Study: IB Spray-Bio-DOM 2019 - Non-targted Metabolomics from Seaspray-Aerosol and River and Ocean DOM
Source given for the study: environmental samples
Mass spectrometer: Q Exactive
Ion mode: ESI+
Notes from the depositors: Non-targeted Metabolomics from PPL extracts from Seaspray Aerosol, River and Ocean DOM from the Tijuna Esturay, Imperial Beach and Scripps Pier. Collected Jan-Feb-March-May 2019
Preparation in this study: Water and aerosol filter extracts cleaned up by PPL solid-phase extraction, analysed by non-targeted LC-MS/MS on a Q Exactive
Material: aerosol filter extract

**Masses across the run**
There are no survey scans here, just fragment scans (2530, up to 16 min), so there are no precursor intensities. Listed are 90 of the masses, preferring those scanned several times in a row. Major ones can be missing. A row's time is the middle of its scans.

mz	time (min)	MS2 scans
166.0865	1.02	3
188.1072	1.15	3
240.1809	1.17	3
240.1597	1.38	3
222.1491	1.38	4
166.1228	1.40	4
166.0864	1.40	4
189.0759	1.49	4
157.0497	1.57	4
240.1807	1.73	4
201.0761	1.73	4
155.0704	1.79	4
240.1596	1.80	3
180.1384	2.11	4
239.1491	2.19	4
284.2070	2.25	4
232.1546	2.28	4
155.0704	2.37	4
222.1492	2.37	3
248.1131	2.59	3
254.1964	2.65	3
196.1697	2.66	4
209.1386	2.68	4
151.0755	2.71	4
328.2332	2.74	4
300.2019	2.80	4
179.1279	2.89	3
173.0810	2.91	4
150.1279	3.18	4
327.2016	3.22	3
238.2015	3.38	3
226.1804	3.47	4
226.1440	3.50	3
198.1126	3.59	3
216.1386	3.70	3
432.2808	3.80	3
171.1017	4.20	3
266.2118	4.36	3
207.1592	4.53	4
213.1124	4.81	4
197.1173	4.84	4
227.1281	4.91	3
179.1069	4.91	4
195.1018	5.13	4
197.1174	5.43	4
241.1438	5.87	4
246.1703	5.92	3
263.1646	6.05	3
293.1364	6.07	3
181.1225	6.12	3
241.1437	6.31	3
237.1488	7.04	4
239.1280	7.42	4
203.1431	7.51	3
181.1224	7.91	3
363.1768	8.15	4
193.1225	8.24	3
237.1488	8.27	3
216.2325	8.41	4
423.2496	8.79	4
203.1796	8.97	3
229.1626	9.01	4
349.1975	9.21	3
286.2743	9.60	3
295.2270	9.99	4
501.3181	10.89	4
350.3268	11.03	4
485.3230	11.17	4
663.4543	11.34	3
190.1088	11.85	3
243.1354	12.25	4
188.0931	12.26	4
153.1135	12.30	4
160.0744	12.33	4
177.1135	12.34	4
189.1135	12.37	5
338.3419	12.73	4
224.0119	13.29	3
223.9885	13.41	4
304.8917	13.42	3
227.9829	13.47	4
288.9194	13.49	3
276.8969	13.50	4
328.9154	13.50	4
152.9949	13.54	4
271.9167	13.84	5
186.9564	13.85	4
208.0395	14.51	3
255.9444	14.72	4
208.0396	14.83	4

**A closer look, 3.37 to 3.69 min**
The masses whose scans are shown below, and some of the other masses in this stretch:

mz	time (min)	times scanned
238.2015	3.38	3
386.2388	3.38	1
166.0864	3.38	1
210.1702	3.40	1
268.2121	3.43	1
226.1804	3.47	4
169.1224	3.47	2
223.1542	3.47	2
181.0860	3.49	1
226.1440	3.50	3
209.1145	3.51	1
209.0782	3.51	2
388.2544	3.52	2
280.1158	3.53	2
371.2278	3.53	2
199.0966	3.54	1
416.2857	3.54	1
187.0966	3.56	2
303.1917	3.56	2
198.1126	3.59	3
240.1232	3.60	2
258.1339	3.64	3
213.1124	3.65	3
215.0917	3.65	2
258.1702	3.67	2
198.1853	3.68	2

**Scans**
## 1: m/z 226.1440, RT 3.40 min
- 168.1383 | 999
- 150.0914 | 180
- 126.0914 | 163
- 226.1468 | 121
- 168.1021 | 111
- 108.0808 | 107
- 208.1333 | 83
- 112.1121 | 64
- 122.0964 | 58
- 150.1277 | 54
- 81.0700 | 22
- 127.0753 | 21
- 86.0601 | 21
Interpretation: C12H20NO3+; most likely C12H19NO3 as [M+H]+. No structure assigned. (p = 0.70).
Assigned peaks: 108.0808: C7H10N+; 112.1121: C7H14N+; 122.0964: C8H12N+; 126.0914: C7H12NO+; 150.0914: C9H12NO+ (C3H8O2 lost); 150.1277: C10H16N+ (C2H4O3 lost); 168.1021: C9H14NO2+ (C3H6O lost); 168.1383: C10H18NO+ (C2H2O2 lost); 208.1333: C12H18NO2+ (H2O lost)

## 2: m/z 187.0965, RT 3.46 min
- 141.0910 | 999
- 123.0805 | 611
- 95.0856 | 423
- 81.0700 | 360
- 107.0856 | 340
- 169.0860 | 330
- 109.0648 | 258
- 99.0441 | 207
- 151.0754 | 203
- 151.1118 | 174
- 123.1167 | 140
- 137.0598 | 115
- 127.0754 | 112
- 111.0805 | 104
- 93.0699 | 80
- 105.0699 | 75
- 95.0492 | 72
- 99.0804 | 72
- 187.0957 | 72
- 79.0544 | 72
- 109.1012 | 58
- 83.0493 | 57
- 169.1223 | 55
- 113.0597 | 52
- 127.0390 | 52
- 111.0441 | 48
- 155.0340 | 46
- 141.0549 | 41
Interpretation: C9H15O4+; most likely C9H14O4 as [M+H]+. No structure assigned. (p = 0.86).
Assigned peaks: 79.0544: C6H7+; 81.0700: C6H9+; 83.0493: C5H7O+; 93.0699: C7H9+ (C2H6O4 lost); 95.0492: C6H7O+ (C3H8O3 lost); 95.0856: C7H11+ (C2H4O4 lost); 99.0441: C5H7O2+ (C4H8O2 lost); 99.0804: C6H11O+ (C3H4O3 lost); 105.0699: C8H9+; 107.0856: C8H11+ (CH4O4 lost); 109.0648: C7H9O+ (C2H6O3 lost); 109.1012: C8H13+ (CH2O4 lost); 111.0441: C6H7O2+ (C3H8O2 lost); 111.0805: C7H11O+ (C2H4O3 lost); 113.0597: C6H9O2+ (C3H6O2 lost); 127.0390: C6H7O3+ (C3H8O lost); 127.0754: C7H11O2+ (C2H4O2 lost); 137.0598: C8H9O2+; 141.0549: C7H9O3+ (C2H6O lost); 141.0910: C8H13O2+ (CH2O2 lost); 151.0754: C9H11O2+ (2 H2O lost); 169.0860: C9H13O3+ (H2O lost); 187.0957: C9H15O4+ precursor

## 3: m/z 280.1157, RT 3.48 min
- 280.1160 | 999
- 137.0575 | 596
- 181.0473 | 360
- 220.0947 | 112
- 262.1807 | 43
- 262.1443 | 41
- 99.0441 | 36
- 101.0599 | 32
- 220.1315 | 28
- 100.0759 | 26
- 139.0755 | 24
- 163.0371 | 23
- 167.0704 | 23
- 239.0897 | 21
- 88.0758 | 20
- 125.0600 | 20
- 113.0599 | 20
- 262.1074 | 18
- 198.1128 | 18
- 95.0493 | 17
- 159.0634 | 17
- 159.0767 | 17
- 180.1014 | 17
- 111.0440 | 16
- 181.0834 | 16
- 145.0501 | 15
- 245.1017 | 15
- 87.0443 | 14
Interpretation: C12H19NNaO5+; most likely C12H19NO5 as [M+Na]+. No structure assigned. (p = 0.72). Likely class: Carboxylic acids and derivatives.
Assigned peaks: 99.0441: C5H7O2+; 100.0759: C5H10NO+; 101.0599: C5H9O2+; 137.0575: C6H10NaO2+; 139.0755: C8H11O2+; 181.0473: C7H10NaO4+ (C5H9NO lost); 220.0947: C10H15NNaO3+ (C2H4O2 lost); 280.1160: C12H19NNaO5+ precursor

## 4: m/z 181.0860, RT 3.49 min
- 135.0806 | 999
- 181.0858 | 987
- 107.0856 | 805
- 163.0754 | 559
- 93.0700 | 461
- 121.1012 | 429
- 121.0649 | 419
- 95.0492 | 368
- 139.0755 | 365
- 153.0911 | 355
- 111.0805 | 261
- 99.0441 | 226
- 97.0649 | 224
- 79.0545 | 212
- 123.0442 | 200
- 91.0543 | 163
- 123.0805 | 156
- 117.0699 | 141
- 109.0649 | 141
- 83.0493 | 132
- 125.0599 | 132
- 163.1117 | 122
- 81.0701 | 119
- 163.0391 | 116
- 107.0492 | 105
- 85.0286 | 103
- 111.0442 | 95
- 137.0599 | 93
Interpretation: Ion formula C10H13O3+; adduct and structure open. (p = 1.00).
Assigned peaks: 79.0545: C6H7+; 81.0701: C6H9+; 83.0493: C5H7O+ (C5H6O2 lost); 85.0286: C4H5O2+ (C6H8O lost); 91.0543: C7H7+ (C3H6O3 lost); 93.0700: C7H9+ (C3H4O3 lost); 95.0492: C6H7O+ (C4H6O2 lost); 97.0649: C6H9O+ (C4H4O2 lost); 99.0441: C5H7O2+ (C5H6O lost); 107.0492: C7H7O+ (C3H6O2 lost); 107.0856: C8H11+ (C2H2O3 lost); 109.0649: C7H9O+ (C3H4O2 lost); 111.0442: C6H7O2+ (C4H6O lost); 111.0805: C7H11O+ (C3H2O2 lost); 117.0699: C9H9+ (CH2O2 + H2O lost); 121.0649: C8H9O+ (C2H4O2 lost); 123.0442: C7H7O2+ (C3H6O lost); 125.0599: C7H9O2+ (C3H4O lost); 135.0806: C9H11O+ (CH2O2 lost); 137.0599: C8H9O2+ (C2H4O lost); 139.0755: C8H11O2+ (C2H2O lost); 153.0911: C9H13O2+ (CO lost); 163.0754: C10H11O2+ (H2O lost); 181.0858: C10H13O3+ precursor

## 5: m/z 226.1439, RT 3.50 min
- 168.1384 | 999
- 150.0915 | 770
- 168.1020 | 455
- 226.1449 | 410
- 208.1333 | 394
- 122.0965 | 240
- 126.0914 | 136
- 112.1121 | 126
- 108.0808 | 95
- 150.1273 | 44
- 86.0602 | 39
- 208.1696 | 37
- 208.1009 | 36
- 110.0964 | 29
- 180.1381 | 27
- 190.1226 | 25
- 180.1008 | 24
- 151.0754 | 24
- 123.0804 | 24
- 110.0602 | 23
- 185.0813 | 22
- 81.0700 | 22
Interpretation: C12H20NO3+; most likely C12H19NO3 as [M+H]+. No structure assigned. (p = 0.84).
Assigned peaks: 108.0808: C7H10N+; 112.1121: C7H14N+; 122.0965: C8H12N+; 126.0914: C7H12NO+; 150.0915: C9H12NO+ (C3H8O2 lost); 150.1273: C10H16N+ (C2H4O3 lost); 168.1020: C9H14NO2+ (C3H6O lost); 168.1384: C10H18NO+ (C2H2O2 lost); 208.1333: C12H18NO2+ (H2O lost); 226.1449: C12H20NO3+ precursor

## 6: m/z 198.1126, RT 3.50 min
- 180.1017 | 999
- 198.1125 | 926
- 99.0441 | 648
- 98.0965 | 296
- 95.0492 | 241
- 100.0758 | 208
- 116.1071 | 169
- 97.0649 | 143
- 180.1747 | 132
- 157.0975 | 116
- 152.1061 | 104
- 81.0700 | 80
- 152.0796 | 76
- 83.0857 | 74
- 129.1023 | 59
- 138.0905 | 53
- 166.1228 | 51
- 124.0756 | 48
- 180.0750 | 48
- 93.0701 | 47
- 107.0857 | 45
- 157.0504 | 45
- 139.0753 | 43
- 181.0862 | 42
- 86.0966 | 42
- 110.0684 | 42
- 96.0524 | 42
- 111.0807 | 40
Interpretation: Ion formula C10H16NO3+; adduct and structure open. (p = 0.99).
Assigned peaks: 81.0700: C6H9+; 83.0857: C6H11+; 86.0966: C5H12N+; 93.0701: C7H9+; 95.0492: C6H7O+; 97.0649: C6H9O+; 98.0965: C6H12N+; 99.0441: C5H7O2+ (C5H9NO lost); 100.0758: C5H10NO+ (C5H6O2 lost); 107.0857: C8H11+ (C2H5NO3 lost); 111.0807: C7H11O+ (C3H5NO2 lost); 116.1071: C6H14NO+ (C4H2O2 lost); 124.0756: C7H10NO+ (C3H6O2 lost); 138.0905: C8H12NO+ (C2H4O2 lost); 139.0753: C8H11O2+ (C2H5NO lost); 180.1017: C10H14NO2+ (H2O lost); 181.0862: C10H13O3+ (NH3 lost); 198.1125: C10H16NO3+ precursor

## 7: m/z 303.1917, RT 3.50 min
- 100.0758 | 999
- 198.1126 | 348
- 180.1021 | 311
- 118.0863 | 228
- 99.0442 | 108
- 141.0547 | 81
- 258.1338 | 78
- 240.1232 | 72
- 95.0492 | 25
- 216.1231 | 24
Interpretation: Ion formula probably C14H27N2O5+. (p = 0.51).
Assigned peaks: 99.0442: C5H7O2+; 100.0758: C5H10NO+; 118.0863: C5H12NO2+; 141.0547: C7H9O3+; 198.1126: C10H16NO3+; 240.1232: C12H18NO4+; 258.1338: C12H20NO5+ (C2H7N lost)

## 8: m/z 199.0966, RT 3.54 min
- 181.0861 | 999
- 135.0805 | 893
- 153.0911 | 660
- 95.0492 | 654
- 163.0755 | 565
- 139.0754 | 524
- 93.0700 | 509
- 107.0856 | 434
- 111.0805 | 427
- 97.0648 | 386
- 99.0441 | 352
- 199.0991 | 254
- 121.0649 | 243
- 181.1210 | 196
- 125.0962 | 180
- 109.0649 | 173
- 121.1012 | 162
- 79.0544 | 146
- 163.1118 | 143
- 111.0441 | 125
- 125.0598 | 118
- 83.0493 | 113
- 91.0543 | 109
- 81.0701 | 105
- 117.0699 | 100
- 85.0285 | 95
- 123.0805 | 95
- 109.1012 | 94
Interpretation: Ion formula C10H15O4+; adduct and structure open. (p = 1.00).
Assigned peaks: 79.0544: C6H7+; 81.0701: C6H9+; 83.0493: C5H7O+; 85.0285: C4H5O2+; 91.0543: C7H7+; 93.0700: C7H9+; 95.0492: C6H7O+; 97.0648: C6H9O+; 99.0441: C5H7O2+; 107.0856: C8H11+ (C2H4O4 lost); 109.0649: C7H9O+ (C3H6O3 lost); 109.1012: C8H13+ (C2H2O4 lost); 111.0441: C6H7O2+ (C4H8O2 lost); 111.0805: C7H11O+ (C3H4O3 lost); 117.0699: C9H9+; 121.0649: C8H9O+ (C2H6O3 lost); 125.0598: C7H9O2+ (C3H6O2 lost); 125.0962: C8H13O+ (C2H2O3 lost); 135.0805: C9H11O+ (CH2O2 + H2O lost); 139.0754: C8H11O2+ (C2H4O2 lost); 153.0911: C9H13O2+ (CH2O2 lost); 163.0755: C10H11O2+ (2 H2O lost); 181.0861: C10H13O3+ (H2O lost); 199.0991: C10H15O4+ precursor

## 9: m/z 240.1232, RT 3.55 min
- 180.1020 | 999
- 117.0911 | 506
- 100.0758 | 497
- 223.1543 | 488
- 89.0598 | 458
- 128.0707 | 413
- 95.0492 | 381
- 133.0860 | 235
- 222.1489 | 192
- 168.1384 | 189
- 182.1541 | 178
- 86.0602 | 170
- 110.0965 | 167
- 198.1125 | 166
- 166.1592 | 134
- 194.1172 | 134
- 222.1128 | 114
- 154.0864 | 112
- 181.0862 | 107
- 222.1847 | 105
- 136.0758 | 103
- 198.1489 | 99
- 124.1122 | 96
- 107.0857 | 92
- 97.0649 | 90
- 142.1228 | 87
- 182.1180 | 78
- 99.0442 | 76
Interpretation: C12H18NO4+; most likely C12H17NO4 as [M+H]+. No structure assigned. (p = 0.84).
Assigned peaks: 86.0602: C4H8NO+; 89.0598: C4H9O2+; 95.0492: C6H7O+; 97.0649: C6H9O+; 99.0442: C5H7O2+; 100.0758: C5H10NO+; 107.0857: C8H11+; 110.0965: C7H12N+; 117.0911: C6H13O2+; 124.1122: C8H14N+; 128.0707: C6H10NO2+; 136.0758: C8H10NO+; 142.1228: C8H16NO+ (C4H2O3 lost); 154.0864: C8H12NO2+ (C4H6O2 lost); 168.1384: C10H18NO+ (C2O3 lost); 180.1020: C10H14NO2+ (C2H4O2 lost); 181.0862: C10H13O3+ (C2H5NO lost); 182.1180: C10H16NO2+ (C2H2O2 lost); 194.1172: C11H16NO2+ (CH2O2 lost); 198.1125: C10H16NO3+ (C2H2O lost); 222.1128: C12H16NO3+ (H2O lost)

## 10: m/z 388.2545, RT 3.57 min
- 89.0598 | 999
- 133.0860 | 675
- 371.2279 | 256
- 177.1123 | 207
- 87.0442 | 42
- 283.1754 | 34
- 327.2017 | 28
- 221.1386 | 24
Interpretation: [M+NH4]+ of C16H34O9; best candidate, uncertain: Octaethylene glycol, OCCOCCOCCOCCOCCOCCOCCOCCO. (p = 0.60). Likely class: Organooxygen compounds.
Assigned peaks: 87.0442: C4H7O2+; 89.0598: C4H9O2+; 177.1123: C8H17O4+; 371.2279: C16H35O9+ (NH3 lost)
Structure candidates for C16H34O9 [M+NH4]+, most likely first: Octaethylene glycol, OCCOCCOCCOCCOCCOCCOCCOCCO (0.60); not listed (0.40)

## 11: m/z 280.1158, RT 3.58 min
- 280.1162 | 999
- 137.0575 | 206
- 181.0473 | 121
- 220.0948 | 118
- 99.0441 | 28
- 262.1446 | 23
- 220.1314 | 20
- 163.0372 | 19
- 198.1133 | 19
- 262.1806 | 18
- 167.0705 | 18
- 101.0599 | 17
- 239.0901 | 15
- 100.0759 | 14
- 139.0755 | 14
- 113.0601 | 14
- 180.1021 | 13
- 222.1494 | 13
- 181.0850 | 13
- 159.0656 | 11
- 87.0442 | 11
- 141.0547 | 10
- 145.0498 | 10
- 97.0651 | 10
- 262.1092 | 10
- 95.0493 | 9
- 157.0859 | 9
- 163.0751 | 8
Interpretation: Ion formula probably C12H19NNaO5+. This ion alone may not settle the call. (p = 0.56).
Assigned peaks: 87.0442: C4H7O2+; 95.0493: C6H7O+; 97.0651: C6H9O+; 99.0441: C5H7O2+; 100.0759: C5H10NO+; 101.0599: C5H9O2+; 113.0601: C6H9O2+; 137.0575: C6H10NaO2+; 139.0755: C8H11O2+; 141.0547: C7H9O3+; 145.0498: C6H9O4+; 157.0859: C8H13O3+; 159.0656: C7H11O4+; 163.0372: C7H8NaO3+; 167.0705: C9H11O3+; 180.1021: C10H14NO2+; 181.0473: C7H10NaO4+ (C5H9NO lost); 198.1133: C10H16NO3+ (C2H3NaO2 lost); 220.0948: C10H15NNaO3+ (C2H4O2 lost); 239.0901: C10H16NaO5+ (C2H3N lost); 280.1162: C12H19NNaO5+ precursor

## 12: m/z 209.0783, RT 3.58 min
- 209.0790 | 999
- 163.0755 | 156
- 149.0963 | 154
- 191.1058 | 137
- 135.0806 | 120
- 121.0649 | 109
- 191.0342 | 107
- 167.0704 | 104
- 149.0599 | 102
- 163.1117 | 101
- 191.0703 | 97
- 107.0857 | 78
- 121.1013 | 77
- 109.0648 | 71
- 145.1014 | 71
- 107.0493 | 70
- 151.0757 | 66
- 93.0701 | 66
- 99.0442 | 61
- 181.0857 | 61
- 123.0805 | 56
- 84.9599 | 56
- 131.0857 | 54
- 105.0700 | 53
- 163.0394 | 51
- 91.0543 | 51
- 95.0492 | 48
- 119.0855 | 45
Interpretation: Elutes with scan 2, and the two masses fit one molecule, C9H14O4, as [M+H]+ there and [M+Na]+ here. That would make the ion C9H14NaO4+.
Assigned peaks: 91.0543: C7H7+; 93.0701: C7H9+; 95.0492: C6H7O+; 99.0442: C5H7O2+; 105.0700: C8H9+; 107.0493: C7H7O+; 107.0857: C8H11+; 109.0648: C7H9O+; 121.0649: C8H9O+; 135.0806: C9H11O+; 149.0599: C9H9O2+; 151.0757: C9H11O2+; 167.0704: C9H11O3+; 209.0790: C9H14NaO4+ precursor

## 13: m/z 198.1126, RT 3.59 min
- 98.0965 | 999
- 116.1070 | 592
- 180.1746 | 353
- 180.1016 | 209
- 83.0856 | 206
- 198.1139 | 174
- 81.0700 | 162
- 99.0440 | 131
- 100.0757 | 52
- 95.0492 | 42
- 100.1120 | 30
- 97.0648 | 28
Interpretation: Ion formula C10H16NO3+; adduct and structure open. (p = 1.00).
Assigned peaks: 81.0700: C6H9+; 83.0856: C6H11+; 95.0492: C6H7O+; 98.0965: C6H12N+; 99.0440: C5H7O2+ (C5H9NO lost); 100.0757: C5H10NO+ (C5H6O2 lost); 116.1070: C6H14NO+ (C4H2O2 lost); 180.1016: C10H14NO2+ (H2O lost); 198.1139: C10H16NO3+ precursor

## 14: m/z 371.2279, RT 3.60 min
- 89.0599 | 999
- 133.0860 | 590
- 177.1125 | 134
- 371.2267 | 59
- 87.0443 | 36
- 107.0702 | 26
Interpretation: Comes out with scan 10, and together they fit one molecule, C16H34O9, as [M+NH4]+ there and [M+H]+ here. That would make the ion C16H35O9+.
Assigned peaks: 89.0599: C4H9O2+; 177.1125: C8H17O4+; 371.2267: C16H35O9+ precursor

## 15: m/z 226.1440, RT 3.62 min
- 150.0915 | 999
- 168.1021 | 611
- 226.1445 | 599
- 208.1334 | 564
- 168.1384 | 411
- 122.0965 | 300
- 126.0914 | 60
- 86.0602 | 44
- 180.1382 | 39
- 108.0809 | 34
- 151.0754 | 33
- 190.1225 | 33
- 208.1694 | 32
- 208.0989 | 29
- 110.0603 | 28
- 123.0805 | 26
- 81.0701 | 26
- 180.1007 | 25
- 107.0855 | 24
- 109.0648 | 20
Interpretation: C12H20NO3+; most likely C12H19NO3 as [M+H]+. No structure assigned. (p = 0.86).
Assigned peaks: 86.0602: C4H8NO+; 122.0965: C8H12N+; 126.0914: C7H12NO+; 150.0915: C9H12NO+ (C3H8O2 lost); 168.1021: C9H14NO2+ (C3H6O lost); 168.1384: C10H18NO+ (C2H2O2 lost); 208.1334: C12H18NO2+ (H2O lost); 226.1445: C12H20NO3+ precursor

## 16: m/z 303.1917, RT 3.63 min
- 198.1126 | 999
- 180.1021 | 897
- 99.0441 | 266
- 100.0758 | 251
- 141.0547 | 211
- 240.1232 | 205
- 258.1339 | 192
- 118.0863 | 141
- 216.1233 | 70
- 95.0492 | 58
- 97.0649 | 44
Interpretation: Ion formula probably C14H27N2O5+. (p = 0.51).
Assigned peaks: 95.0492: C6H7O+; 97.0649: C6H9O+; 99.0441: C5H7O2+; 100.0758: C5H10NO+; 118.0863: C5H12NO2+; 141.0547: C7H9O3+; 198.1126: C10H16NO3+; 216.1233: C10H18NO4+ (C4H9NO lost); 240.1232: C12H18NO4+; 258.1339: C12H20NO5+ (C2H7N lost)

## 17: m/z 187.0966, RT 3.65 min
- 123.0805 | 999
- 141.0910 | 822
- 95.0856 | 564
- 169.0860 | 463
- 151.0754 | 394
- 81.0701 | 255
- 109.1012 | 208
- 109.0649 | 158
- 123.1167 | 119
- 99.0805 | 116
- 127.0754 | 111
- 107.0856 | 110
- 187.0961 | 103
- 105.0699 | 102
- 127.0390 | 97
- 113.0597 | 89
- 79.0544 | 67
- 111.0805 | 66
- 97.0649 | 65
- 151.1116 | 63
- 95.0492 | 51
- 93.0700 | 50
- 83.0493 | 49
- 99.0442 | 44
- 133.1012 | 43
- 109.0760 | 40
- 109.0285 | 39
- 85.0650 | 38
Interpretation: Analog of Hydroxyphenyllactic acid (O=C(O)C(O)Cc1ccc(O)cc1); mass difference +4.0313, +H4. (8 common, 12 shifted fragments) That gives C9H14O4 ([M+H]+). Suggests four more hydrogens. The link is tentative.
Assigned peaks: 79.0544: C6H7+; 81.0701: C6H9+; 93.0700: C7H9+ (C2H6O4 lost); 95.0492: C6H7O+ (C3H8O3 lost); 95.0856: C7H11+ (C2H4O4 lost); 97.0649: C6H9O+ (C3H6O3 lost); 99.0805: C6H11O+ (C3H4O3 lost); 109.0649: C7H9O+ (C2H6O3 lost); 109.1012: C8H13+ (CH2O4 lost); 111.0805: C7H11O+ (C2H4O3 lost); 113.0597: C6H9O2+ (C3H6O2 lost); 127.0754: C7H11O2+ (C2H4O2 lost); 141.0910: C8H13O2+ (CH2O2 lost); 151.0754: C9H11O2+ (2 H2O lost); 169.0860: C9H13O3+ (H2O lost); 187.0961: C9H15O4+ precursor

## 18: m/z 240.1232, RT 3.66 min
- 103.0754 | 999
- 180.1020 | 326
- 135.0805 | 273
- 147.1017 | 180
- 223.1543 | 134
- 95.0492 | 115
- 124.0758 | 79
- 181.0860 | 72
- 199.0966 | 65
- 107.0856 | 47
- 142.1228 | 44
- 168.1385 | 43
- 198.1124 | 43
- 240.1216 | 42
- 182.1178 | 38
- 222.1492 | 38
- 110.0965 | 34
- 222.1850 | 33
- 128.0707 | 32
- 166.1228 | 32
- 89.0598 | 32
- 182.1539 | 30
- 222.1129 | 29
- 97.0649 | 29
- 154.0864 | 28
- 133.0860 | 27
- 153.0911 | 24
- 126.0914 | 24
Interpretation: Ion formula C12H18NO4+; adduct and structure open. (p = 0.97).
Assigned peaks: 95.0492: C6H7O+; 103.0754: C5H11O2+; 107.0856: C8H11+; 124.0758: C7H10NO+; 135.0805: C9H11O+; 142.1228: C8H16NO+ (C4H2O3 lost); 147.1017: C7H15O3+ (C5H3NO lost); 168.1385: C10H18NO+ (C2O3 lost); 180.1020: C10H14NO2+ (C2H4O2 lost); 181.0860: C10H13O3+ (C2H5NO lost); 198.1124: C10H16NO3+ (C2H2O lost); 199.0966: C10H15O4+ (C2H3N lost); 240.1216: C12H18NO4+ precursor

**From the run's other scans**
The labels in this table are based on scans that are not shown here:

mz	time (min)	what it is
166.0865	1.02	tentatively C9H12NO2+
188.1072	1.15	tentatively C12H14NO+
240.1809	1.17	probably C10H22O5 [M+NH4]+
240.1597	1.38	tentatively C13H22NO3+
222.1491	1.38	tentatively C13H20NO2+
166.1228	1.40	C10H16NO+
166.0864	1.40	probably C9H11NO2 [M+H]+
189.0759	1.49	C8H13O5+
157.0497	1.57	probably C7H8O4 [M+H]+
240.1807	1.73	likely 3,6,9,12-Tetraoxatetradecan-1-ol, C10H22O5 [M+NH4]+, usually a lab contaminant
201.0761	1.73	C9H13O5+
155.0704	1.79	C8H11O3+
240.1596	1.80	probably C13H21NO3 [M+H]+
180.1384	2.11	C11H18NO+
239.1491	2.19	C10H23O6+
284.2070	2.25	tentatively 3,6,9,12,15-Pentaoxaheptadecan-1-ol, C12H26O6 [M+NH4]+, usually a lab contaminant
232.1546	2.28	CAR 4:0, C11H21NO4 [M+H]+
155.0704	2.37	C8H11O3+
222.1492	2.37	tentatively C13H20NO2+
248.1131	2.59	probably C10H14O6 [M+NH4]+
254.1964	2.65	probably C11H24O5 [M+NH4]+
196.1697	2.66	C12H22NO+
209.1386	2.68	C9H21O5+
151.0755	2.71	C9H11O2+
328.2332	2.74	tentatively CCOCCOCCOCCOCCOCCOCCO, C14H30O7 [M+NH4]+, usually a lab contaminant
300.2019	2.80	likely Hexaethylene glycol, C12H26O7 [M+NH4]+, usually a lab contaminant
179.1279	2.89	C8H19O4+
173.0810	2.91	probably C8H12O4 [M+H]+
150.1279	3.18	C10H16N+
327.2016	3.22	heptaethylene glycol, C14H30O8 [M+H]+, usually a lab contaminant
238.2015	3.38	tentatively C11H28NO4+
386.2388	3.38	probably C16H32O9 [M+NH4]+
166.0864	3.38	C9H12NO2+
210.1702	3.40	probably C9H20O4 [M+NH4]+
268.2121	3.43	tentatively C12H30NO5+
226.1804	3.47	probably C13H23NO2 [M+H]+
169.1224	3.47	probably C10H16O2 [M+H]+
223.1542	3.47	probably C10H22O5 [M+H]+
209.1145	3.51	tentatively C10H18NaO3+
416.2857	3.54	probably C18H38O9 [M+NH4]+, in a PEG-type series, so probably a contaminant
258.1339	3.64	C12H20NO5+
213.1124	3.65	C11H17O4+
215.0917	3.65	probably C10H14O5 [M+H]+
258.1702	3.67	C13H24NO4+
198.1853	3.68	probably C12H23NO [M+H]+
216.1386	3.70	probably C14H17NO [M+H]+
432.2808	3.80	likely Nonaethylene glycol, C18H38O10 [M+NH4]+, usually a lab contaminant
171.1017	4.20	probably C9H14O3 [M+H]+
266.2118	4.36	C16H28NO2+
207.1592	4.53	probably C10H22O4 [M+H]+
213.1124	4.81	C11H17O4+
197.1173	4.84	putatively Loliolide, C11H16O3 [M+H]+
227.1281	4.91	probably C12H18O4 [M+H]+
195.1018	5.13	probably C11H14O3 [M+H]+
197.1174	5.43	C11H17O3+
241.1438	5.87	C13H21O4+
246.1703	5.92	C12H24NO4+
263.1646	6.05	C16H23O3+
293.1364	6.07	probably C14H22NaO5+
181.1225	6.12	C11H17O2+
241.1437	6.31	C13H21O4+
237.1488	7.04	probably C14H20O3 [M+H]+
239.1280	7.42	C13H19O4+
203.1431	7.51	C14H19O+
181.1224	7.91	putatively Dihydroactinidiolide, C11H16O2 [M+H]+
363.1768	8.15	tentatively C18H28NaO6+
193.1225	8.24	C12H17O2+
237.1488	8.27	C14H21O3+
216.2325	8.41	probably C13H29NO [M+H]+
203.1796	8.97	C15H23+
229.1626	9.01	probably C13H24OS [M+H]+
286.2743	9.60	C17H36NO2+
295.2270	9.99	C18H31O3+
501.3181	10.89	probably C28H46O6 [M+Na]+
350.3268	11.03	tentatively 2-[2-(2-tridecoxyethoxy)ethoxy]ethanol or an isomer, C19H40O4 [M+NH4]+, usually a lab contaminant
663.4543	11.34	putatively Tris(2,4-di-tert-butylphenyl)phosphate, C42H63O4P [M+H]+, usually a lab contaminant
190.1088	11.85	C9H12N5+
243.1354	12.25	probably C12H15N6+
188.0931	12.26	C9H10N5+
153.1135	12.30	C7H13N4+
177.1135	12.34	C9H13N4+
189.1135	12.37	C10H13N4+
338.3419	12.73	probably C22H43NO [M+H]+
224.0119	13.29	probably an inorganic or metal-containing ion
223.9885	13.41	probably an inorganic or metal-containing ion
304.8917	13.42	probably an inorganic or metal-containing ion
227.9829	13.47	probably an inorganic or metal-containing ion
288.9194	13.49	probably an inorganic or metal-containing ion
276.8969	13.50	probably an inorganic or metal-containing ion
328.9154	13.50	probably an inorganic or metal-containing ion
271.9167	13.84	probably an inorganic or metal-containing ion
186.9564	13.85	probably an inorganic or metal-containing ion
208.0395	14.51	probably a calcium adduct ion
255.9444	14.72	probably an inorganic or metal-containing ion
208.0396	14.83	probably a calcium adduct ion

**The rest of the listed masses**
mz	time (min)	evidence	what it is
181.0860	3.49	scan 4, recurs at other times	C10H13O3+ (perhaps background, or a peak's tail)
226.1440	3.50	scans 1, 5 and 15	probably C12H19NO3 [M+H]+
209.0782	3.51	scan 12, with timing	probably [M+Na]+ of the molecule that gives 187.0966 (C9H14O4)
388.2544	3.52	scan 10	tentatively Octaethylene glycol, C16H34O9 [M+NH4]+, usually a lab contaminant
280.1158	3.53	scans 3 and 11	probably C12H19NO5 [M+Na]+
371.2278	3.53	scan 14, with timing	probably [M+H]+ of the molecule that gives 388.2544 (tentatively Octaethylene glycol), usually a lab contaminant
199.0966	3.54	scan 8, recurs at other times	C10H15O4+ (perhaps background, or a peak's tail)
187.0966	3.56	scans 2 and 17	probably C9H14O4 [M+H]+
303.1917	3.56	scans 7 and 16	tentatively C14H27N2O5+
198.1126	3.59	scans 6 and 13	C10H16NO3+
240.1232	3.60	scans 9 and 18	probably C12H17NO4 [M+H]+
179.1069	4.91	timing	probably [M+H-H2O]+ of the molecule that gives 197.1173 (putatively Loliolide)
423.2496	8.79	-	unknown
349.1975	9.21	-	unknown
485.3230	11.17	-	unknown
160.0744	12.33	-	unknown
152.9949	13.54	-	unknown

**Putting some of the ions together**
- At 3.52 min, 2 masses probably come from one molecule, tentatively Octaethylene glycol (C16H34O9), usually a lab contaminant: 388.2544 [M+NH4]+ and 371.2278 [M+H]+.
- At 3.56 min, 2 masses probably come from one molecule, C9H14O4: 187.0966 [M+H]+ and 209.0782 [M+Na]+.
- At 4.84 min, 2 masses probably come from one molecule, putatively Loliolide (C11H16O3): 197.1173 [M+H]+ and 179.1069 [M+H-H2O]+.